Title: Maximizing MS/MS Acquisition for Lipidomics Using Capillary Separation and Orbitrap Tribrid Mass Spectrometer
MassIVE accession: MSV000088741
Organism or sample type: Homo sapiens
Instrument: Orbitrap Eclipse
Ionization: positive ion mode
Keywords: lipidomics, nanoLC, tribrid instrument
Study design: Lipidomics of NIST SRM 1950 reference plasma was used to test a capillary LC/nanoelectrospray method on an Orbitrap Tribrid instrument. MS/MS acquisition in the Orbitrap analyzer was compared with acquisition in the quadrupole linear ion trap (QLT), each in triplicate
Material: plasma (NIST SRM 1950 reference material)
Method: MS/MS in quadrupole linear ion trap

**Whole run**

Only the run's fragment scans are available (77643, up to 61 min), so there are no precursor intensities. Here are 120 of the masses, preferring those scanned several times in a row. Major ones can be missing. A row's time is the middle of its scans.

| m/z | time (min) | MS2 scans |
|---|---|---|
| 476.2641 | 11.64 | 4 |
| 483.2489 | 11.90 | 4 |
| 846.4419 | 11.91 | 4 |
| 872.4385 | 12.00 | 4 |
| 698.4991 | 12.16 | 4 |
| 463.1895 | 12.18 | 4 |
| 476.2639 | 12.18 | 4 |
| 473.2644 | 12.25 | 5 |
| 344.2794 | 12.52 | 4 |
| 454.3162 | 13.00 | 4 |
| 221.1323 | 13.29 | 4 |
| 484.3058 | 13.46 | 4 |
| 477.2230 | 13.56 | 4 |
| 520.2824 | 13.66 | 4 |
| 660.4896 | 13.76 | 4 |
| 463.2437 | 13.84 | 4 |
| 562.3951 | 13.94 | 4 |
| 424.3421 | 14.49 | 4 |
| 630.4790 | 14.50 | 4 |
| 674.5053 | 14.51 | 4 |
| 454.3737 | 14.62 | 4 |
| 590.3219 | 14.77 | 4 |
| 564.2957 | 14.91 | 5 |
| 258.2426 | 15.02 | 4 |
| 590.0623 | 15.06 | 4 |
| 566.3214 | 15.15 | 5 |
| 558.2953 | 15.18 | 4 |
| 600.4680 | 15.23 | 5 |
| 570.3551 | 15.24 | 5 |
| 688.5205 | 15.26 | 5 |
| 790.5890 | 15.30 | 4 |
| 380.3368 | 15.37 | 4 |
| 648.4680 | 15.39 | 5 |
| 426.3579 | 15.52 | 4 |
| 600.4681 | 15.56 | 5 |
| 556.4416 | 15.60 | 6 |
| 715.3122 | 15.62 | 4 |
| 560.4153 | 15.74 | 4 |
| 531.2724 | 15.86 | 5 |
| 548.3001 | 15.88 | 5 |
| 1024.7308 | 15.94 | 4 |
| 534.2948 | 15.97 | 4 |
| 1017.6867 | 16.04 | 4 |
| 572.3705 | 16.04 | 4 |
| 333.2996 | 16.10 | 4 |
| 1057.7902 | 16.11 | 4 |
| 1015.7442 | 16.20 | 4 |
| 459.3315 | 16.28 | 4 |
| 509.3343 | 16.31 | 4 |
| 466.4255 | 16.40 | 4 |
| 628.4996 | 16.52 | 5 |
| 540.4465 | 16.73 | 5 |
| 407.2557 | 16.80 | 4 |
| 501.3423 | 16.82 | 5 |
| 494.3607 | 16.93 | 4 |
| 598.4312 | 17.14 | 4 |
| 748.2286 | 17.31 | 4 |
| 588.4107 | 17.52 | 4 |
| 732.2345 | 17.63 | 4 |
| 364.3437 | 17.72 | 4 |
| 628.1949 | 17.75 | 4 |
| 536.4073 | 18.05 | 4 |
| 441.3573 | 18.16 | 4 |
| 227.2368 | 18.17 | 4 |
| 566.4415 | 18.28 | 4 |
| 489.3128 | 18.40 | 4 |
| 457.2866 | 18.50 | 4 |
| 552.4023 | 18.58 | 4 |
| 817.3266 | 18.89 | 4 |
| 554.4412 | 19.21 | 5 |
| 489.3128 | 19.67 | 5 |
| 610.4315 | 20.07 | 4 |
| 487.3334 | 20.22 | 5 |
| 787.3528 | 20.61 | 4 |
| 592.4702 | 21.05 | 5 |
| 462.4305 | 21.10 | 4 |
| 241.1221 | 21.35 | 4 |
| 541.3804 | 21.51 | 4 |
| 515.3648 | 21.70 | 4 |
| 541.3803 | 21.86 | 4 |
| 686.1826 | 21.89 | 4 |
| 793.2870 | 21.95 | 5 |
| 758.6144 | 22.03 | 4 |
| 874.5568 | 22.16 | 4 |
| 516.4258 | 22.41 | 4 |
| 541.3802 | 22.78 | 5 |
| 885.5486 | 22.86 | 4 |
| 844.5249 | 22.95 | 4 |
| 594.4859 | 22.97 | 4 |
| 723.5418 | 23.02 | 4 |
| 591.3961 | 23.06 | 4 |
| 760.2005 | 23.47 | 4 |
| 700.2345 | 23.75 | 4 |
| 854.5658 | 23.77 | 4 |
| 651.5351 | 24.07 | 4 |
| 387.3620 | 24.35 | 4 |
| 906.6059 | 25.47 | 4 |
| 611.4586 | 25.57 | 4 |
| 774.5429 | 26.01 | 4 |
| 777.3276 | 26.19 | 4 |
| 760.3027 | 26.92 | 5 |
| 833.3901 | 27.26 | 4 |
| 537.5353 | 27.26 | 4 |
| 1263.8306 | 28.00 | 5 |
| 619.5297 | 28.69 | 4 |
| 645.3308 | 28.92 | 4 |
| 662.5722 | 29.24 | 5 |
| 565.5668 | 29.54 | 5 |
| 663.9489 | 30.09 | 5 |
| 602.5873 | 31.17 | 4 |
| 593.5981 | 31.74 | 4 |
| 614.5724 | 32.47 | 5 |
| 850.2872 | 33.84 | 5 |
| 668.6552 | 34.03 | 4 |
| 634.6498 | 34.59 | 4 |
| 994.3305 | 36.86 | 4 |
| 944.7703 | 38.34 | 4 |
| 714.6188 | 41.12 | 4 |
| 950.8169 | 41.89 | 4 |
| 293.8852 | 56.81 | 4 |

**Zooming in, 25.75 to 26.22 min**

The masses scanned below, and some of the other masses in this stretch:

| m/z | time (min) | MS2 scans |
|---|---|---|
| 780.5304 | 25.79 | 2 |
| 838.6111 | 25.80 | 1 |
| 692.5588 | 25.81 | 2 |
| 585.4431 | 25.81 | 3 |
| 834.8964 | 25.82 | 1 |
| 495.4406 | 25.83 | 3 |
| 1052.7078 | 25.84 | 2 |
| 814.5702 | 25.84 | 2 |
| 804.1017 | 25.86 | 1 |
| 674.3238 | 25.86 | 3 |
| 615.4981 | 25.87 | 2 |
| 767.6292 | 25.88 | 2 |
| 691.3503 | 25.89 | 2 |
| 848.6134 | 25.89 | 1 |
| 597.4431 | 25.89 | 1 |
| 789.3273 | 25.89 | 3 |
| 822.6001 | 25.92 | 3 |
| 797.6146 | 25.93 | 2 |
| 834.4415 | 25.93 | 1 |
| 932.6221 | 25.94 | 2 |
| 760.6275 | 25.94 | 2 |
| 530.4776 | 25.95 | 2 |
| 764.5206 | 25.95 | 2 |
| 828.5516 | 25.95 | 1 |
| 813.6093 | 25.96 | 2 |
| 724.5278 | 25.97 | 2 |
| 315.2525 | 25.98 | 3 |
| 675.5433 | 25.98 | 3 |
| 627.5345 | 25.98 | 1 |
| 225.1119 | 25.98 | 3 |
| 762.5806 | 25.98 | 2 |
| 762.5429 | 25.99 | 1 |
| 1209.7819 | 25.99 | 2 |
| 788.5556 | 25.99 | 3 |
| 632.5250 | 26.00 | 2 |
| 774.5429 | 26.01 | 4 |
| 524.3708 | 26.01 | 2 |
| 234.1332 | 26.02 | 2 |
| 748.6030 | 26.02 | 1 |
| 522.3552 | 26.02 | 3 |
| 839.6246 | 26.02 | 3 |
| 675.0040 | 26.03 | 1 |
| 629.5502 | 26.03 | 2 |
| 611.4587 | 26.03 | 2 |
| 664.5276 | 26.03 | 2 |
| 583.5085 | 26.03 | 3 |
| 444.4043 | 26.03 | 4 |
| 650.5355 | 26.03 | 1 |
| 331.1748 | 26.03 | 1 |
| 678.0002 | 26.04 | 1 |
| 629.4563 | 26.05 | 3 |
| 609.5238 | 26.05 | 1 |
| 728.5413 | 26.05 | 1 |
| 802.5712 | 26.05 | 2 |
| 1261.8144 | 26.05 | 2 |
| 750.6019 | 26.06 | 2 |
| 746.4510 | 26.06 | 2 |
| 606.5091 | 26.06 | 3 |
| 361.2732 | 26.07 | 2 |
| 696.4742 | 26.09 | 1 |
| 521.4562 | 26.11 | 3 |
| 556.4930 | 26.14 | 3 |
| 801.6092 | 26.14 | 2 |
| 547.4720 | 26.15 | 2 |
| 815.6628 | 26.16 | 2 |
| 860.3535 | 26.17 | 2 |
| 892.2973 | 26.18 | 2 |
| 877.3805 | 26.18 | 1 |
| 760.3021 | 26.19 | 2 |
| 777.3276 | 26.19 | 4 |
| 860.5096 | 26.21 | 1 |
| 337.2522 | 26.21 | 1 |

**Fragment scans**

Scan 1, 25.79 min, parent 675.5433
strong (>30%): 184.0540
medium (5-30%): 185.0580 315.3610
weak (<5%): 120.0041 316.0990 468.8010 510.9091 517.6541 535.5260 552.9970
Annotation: The ion is C37H76N2O6P+. This scan alone may not settle the call. Some main peaks are unassigned, so the spectrum may be mixed.

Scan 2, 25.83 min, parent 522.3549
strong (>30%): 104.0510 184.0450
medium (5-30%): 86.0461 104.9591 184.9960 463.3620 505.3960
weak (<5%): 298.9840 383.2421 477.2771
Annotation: Best ion formula, uncertain: C26H53NO7P+.

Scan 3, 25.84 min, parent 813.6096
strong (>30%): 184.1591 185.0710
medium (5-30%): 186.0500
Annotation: Best ion formula, uncertain: C45H86N2O8P+. This ion alone may not settle the call. Some main peaks are unassigned, so the spectrum may be mixed.

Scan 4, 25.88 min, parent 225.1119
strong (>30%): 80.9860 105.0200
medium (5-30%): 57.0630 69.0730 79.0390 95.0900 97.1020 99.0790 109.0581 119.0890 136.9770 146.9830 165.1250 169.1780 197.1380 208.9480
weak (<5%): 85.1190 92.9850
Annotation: The ion is C12H17O4+. This scan alone may not settle the call.

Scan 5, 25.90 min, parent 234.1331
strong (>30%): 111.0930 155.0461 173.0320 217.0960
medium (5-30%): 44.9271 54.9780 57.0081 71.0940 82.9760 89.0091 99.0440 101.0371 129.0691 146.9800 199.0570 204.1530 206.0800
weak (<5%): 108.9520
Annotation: No confident match or formula.

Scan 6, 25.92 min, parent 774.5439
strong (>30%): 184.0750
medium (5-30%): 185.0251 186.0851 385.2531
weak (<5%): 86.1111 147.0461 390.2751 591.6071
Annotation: Best ion formula, uncertain: C45H77NO7P+. Class: Glycerophospholipids.
Annotated peaks:
  390.2751 C20H41NO4P+
  184.0750 C12H10NO+

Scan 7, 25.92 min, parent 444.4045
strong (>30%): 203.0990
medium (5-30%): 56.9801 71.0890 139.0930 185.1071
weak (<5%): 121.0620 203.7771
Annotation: The ion is C26H54NO4+. This scan alone may not settle the call. Some main peaks are unassigned, so the spectrum may be mixed.

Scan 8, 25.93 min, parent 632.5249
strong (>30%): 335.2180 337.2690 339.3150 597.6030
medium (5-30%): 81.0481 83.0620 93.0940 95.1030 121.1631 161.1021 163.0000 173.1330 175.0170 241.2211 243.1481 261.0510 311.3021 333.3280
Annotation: Best ion formula, uncertain: C39H70NO5+. Some main peaks are unassigned, so the spectrum may be mixed.

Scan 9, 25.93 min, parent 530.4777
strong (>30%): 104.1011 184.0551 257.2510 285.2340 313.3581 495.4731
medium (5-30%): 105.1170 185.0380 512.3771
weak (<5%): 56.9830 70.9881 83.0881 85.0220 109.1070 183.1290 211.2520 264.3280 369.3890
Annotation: The ion is C31H64NO5+. This scan alone may not settle the call. Some main peaks are unassigned, so the spectrum may be mixed.

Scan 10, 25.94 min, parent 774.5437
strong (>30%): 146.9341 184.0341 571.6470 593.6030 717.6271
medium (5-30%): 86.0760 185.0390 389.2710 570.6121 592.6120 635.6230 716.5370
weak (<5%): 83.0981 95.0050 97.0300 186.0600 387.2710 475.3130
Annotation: Best ion formula, uncertain: C45H77NO7P+. Some main peaks are unassigned, so the spectrum may be mixed.

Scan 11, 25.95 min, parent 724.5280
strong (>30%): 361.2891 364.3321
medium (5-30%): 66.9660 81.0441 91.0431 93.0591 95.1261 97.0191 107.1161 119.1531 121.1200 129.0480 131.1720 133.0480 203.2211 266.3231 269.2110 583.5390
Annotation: Best ion formula, uncertain: C41H75NO7P+. This scan alone may not settle the call.
Annotated peaks:
  361.2891 C27H37+
  269.2110 C16H29O3+

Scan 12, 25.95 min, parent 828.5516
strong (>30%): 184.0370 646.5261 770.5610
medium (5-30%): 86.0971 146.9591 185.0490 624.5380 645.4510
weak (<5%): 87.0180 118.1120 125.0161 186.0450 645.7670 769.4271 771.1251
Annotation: Best ion formula, uncertain: C48H79NO8P+. This scan alone may not settle the call.
Annotated peaks:
  770.5610 C47H79O6P+•
  645.4510 C42H61O5+
  184.0370 C4H11NO5P+
  86.0971 C5H12N+

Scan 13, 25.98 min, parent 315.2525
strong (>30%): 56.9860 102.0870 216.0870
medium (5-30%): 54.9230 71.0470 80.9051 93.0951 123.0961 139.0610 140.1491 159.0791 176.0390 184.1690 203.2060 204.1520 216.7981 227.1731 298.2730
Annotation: No confident match or formula.

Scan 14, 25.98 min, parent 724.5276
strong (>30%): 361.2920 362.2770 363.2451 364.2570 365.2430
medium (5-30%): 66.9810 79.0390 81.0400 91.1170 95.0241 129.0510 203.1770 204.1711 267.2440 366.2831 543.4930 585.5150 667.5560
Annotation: Best ion formula, uncertain: C41H75NO7P+.

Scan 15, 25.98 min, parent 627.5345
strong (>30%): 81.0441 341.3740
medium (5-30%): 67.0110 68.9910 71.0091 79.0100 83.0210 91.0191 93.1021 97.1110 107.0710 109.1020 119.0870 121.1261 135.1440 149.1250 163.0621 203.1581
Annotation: Best ion formula, uncertain: C41H71O4+. This scan alone may not settle the call.

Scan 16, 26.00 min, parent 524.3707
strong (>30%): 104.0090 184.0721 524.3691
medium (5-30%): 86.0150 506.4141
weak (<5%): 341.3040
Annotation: The ion is C26H55NO7P+. Class: Glycerophospholipids.
Annotated peaks:
  524.3691 precursor
  184.0721 C5H15NO4P+

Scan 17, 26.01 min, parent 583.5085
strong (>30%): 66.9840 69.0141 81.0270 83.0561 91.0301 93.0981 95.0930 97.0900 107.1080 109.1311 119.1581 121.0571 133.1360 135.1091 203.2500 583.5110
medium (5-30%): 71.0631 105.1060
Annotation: No confident match or formula.

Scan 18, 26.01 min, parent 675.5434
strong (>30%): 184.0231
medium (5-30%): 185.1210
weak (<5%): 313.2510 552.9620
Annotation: Best ion formula, uncertain: C37H76N2O6P+.

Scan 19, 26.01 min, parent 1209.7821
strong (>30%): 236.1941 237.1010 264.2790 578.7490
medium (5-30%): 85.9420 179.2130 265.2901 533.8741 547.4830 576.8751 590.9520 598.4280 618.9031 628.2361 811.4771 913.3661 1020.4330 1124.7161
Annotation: Best ion formula, uncertain: C61H113N2O21+. This scan alone may not settle the call. Some main peaks are unassigned, so the spectrum may be mixed.

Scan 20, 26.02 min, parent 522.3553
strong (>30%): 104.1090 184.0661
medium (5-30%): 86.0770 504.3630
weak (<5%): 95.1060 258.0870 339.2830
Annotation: Best ion formula, uncertain: C26H53NO7P+.

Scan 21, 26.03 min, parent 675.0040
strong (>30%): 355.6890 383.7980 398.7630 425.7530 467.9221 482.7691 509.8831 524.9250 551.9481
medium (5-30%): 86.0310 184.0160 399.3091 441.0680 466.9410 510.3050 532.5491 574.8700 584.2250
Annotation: Likely inorganic or metal-containing ion.

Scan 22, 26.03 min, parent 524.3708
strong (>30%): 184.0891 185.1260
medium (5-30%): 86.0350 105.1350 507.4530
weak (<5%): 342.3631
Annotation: The ion is C26H55NO7P+. Class: Glycerophospholipids. This scan alone may not settle the call.

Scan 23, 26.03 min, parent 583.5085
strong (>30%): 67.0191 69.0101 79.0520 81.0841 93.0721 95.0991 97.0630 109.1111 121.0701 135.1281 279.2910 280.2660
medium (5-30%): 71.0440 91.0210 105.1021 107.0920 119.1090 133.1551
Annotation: No annotation.

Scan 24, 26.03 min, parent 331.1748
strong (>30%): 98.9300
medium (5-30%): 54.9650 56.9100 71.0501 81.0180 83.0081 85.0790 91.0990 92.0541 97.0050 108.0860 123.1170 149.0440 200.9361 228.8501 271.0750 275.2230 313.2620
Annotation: No annotation.

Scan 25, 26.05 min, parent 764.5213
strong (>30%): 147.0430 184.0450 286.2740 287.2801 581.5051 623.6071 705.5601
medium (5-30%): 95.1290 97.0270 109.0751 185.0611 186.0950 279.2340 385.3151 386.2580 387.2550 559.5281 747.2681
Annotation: Best ion formula, uncertain: C43H75NO8P+. This scan alone may not settle the call.

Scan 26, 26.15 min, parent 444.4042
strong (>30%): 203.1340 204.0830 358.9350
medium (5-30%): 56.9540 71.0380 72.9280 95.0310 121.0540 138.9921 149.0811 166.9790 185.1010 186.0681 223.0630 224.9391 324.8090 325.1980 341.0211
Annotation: The ion is C26H54NO4+. This scan alone may not settle the call. Some main peaks are unassigned, so the spectrum may be mixed.

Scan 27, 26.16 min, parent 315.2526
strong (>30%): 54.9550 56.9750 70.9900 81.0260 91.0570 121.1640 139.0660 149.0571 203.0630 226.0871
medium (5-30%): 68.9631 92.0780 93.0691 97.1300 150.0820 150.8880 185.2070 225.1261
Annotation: Unknown.

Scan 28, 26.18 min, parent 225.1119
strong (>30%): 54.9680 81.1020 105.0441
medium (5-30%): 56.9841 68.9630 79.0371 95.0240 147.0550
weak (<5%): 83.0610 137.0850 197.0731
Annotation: The ion is C12H17O4+. This scan alone may not settle the call.

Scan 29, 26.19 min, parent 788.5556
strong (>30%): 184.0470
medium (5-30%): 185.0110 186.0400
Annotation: Best ion formula, uncertain: C44H80NNaO7P+. This ion alone may not settle the call.

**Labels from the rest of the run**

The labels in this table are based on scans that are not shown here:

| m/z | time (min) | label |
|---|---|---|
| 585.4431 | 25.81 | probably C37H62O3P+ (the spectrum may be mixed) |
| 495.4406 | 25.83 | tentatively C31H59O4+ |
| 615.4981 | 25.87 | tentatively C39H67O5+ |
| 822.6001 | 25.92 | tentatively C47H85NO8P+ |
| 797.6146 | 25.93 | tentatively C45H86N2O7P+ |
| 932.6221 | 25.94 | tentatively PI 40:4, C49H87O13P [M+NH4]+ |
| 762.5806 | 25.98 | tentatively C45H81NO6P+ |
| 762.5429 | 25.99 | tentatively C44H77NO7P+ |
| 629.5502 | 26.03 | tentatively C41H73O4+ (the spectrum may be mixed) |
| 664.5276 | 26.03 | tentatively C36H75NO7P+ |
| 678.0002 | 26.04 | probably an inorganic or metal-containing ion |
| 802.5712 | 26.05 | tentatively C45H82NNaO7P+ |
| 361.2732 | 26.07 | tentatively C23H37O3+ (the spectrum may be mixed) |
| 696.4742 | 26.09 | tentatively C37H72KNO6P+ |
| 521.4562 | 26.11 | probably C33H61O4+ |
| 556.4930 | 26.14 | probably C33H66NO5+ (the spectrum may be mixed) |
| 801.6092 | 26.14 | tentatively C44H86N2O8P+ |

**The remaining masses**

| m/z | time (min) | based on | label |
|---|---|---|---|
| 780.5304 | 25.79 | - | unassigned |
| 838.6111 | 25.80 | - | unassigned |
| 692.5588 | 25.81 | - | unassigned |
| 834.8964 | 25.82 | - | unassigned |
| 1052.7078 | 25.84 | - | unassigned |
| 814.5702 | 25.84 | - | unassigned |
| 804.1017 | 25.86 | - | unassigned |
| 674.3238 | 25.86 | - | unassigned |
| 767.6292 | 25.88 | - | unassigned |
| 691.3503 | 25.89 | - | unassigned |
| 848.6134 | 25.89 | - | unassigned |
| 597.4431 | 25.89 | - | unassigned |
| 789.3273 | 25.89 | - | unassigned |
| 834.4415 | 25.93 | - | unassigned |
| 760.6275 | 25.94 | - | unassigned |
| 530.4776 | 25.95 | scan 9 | probably C31H64NO5+ (the spectrum may be mixed) |
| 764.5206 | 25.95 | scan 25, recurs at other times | tentatively C43H75NO8P+ (perhaps background, or a peak's tail) |
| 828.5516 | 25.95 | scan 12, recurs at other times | tentatively C48H79NO8P+ (perhaps background, or a peak's tail) |
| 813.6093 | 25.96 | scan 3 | tentatively C45H86N2O8P+ (the spectrum may be mixed) |
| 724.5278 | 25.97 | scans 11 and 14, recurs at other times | tentatively C41H75NO7P+ (perhaps background, or a peak's tail) |
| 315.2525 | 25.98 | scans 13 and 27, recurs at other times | unassigned (perhaps background, or a peak's tail) |
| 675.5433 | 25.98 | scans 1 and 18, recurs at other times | probably C37H76N2O6P+ (the spectrum may be mixed) (perhaps background, or a peak's tail) |
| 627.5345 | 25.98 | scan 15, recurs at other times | tentatively C41H71O4+ (perhaps background, or a peak's tail) |
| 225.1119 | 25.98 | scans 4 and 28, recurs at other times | probably C12H17O4+ (perhaps background, or a peak's tail) |
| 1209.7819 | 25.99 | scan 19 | tentatively C61H113N2O21+ (the spectrum may be mixed) |
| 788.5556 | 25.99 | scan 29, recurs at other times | tentatively C44H80NNaO7P+ (perhaps background, or a peak's tail) |
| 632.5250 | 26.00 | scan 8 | tentatively C39H70NO5+ (the spectrum may be mixed) |
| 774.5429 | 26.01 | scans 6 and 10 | tentatively C45H77NO7P+ |
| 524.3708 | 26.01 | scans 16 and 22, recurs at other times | C26H55NO7P+ (perhaps background, or a peak's tail) |
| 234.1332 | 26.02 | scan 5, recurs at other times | unassigned (perhaps background, or a peak's tail) |
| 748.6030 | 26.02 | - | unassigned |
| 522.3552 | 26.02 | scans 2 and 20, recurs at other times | tentatively C26H53NO7P+ (perhaps background, or a peak's tail) |
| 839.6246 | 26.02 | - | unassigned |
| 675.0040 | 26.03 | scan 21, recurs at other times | probably an inorganic or metal-containing ion (perhaps background, or a peak's tail) |
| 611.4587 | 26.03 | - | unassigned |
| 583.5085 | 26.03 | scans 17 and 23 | unassigned |
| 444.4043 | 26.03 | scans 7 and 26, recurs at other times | probably C26H54NO4+ (the spectrum may be mixed) (perhaps background, or a peak's tail) |
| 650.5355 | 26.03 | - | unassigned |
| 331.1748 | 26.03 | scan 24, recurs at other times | unassigned (perhaps background, or a peak's tail) |
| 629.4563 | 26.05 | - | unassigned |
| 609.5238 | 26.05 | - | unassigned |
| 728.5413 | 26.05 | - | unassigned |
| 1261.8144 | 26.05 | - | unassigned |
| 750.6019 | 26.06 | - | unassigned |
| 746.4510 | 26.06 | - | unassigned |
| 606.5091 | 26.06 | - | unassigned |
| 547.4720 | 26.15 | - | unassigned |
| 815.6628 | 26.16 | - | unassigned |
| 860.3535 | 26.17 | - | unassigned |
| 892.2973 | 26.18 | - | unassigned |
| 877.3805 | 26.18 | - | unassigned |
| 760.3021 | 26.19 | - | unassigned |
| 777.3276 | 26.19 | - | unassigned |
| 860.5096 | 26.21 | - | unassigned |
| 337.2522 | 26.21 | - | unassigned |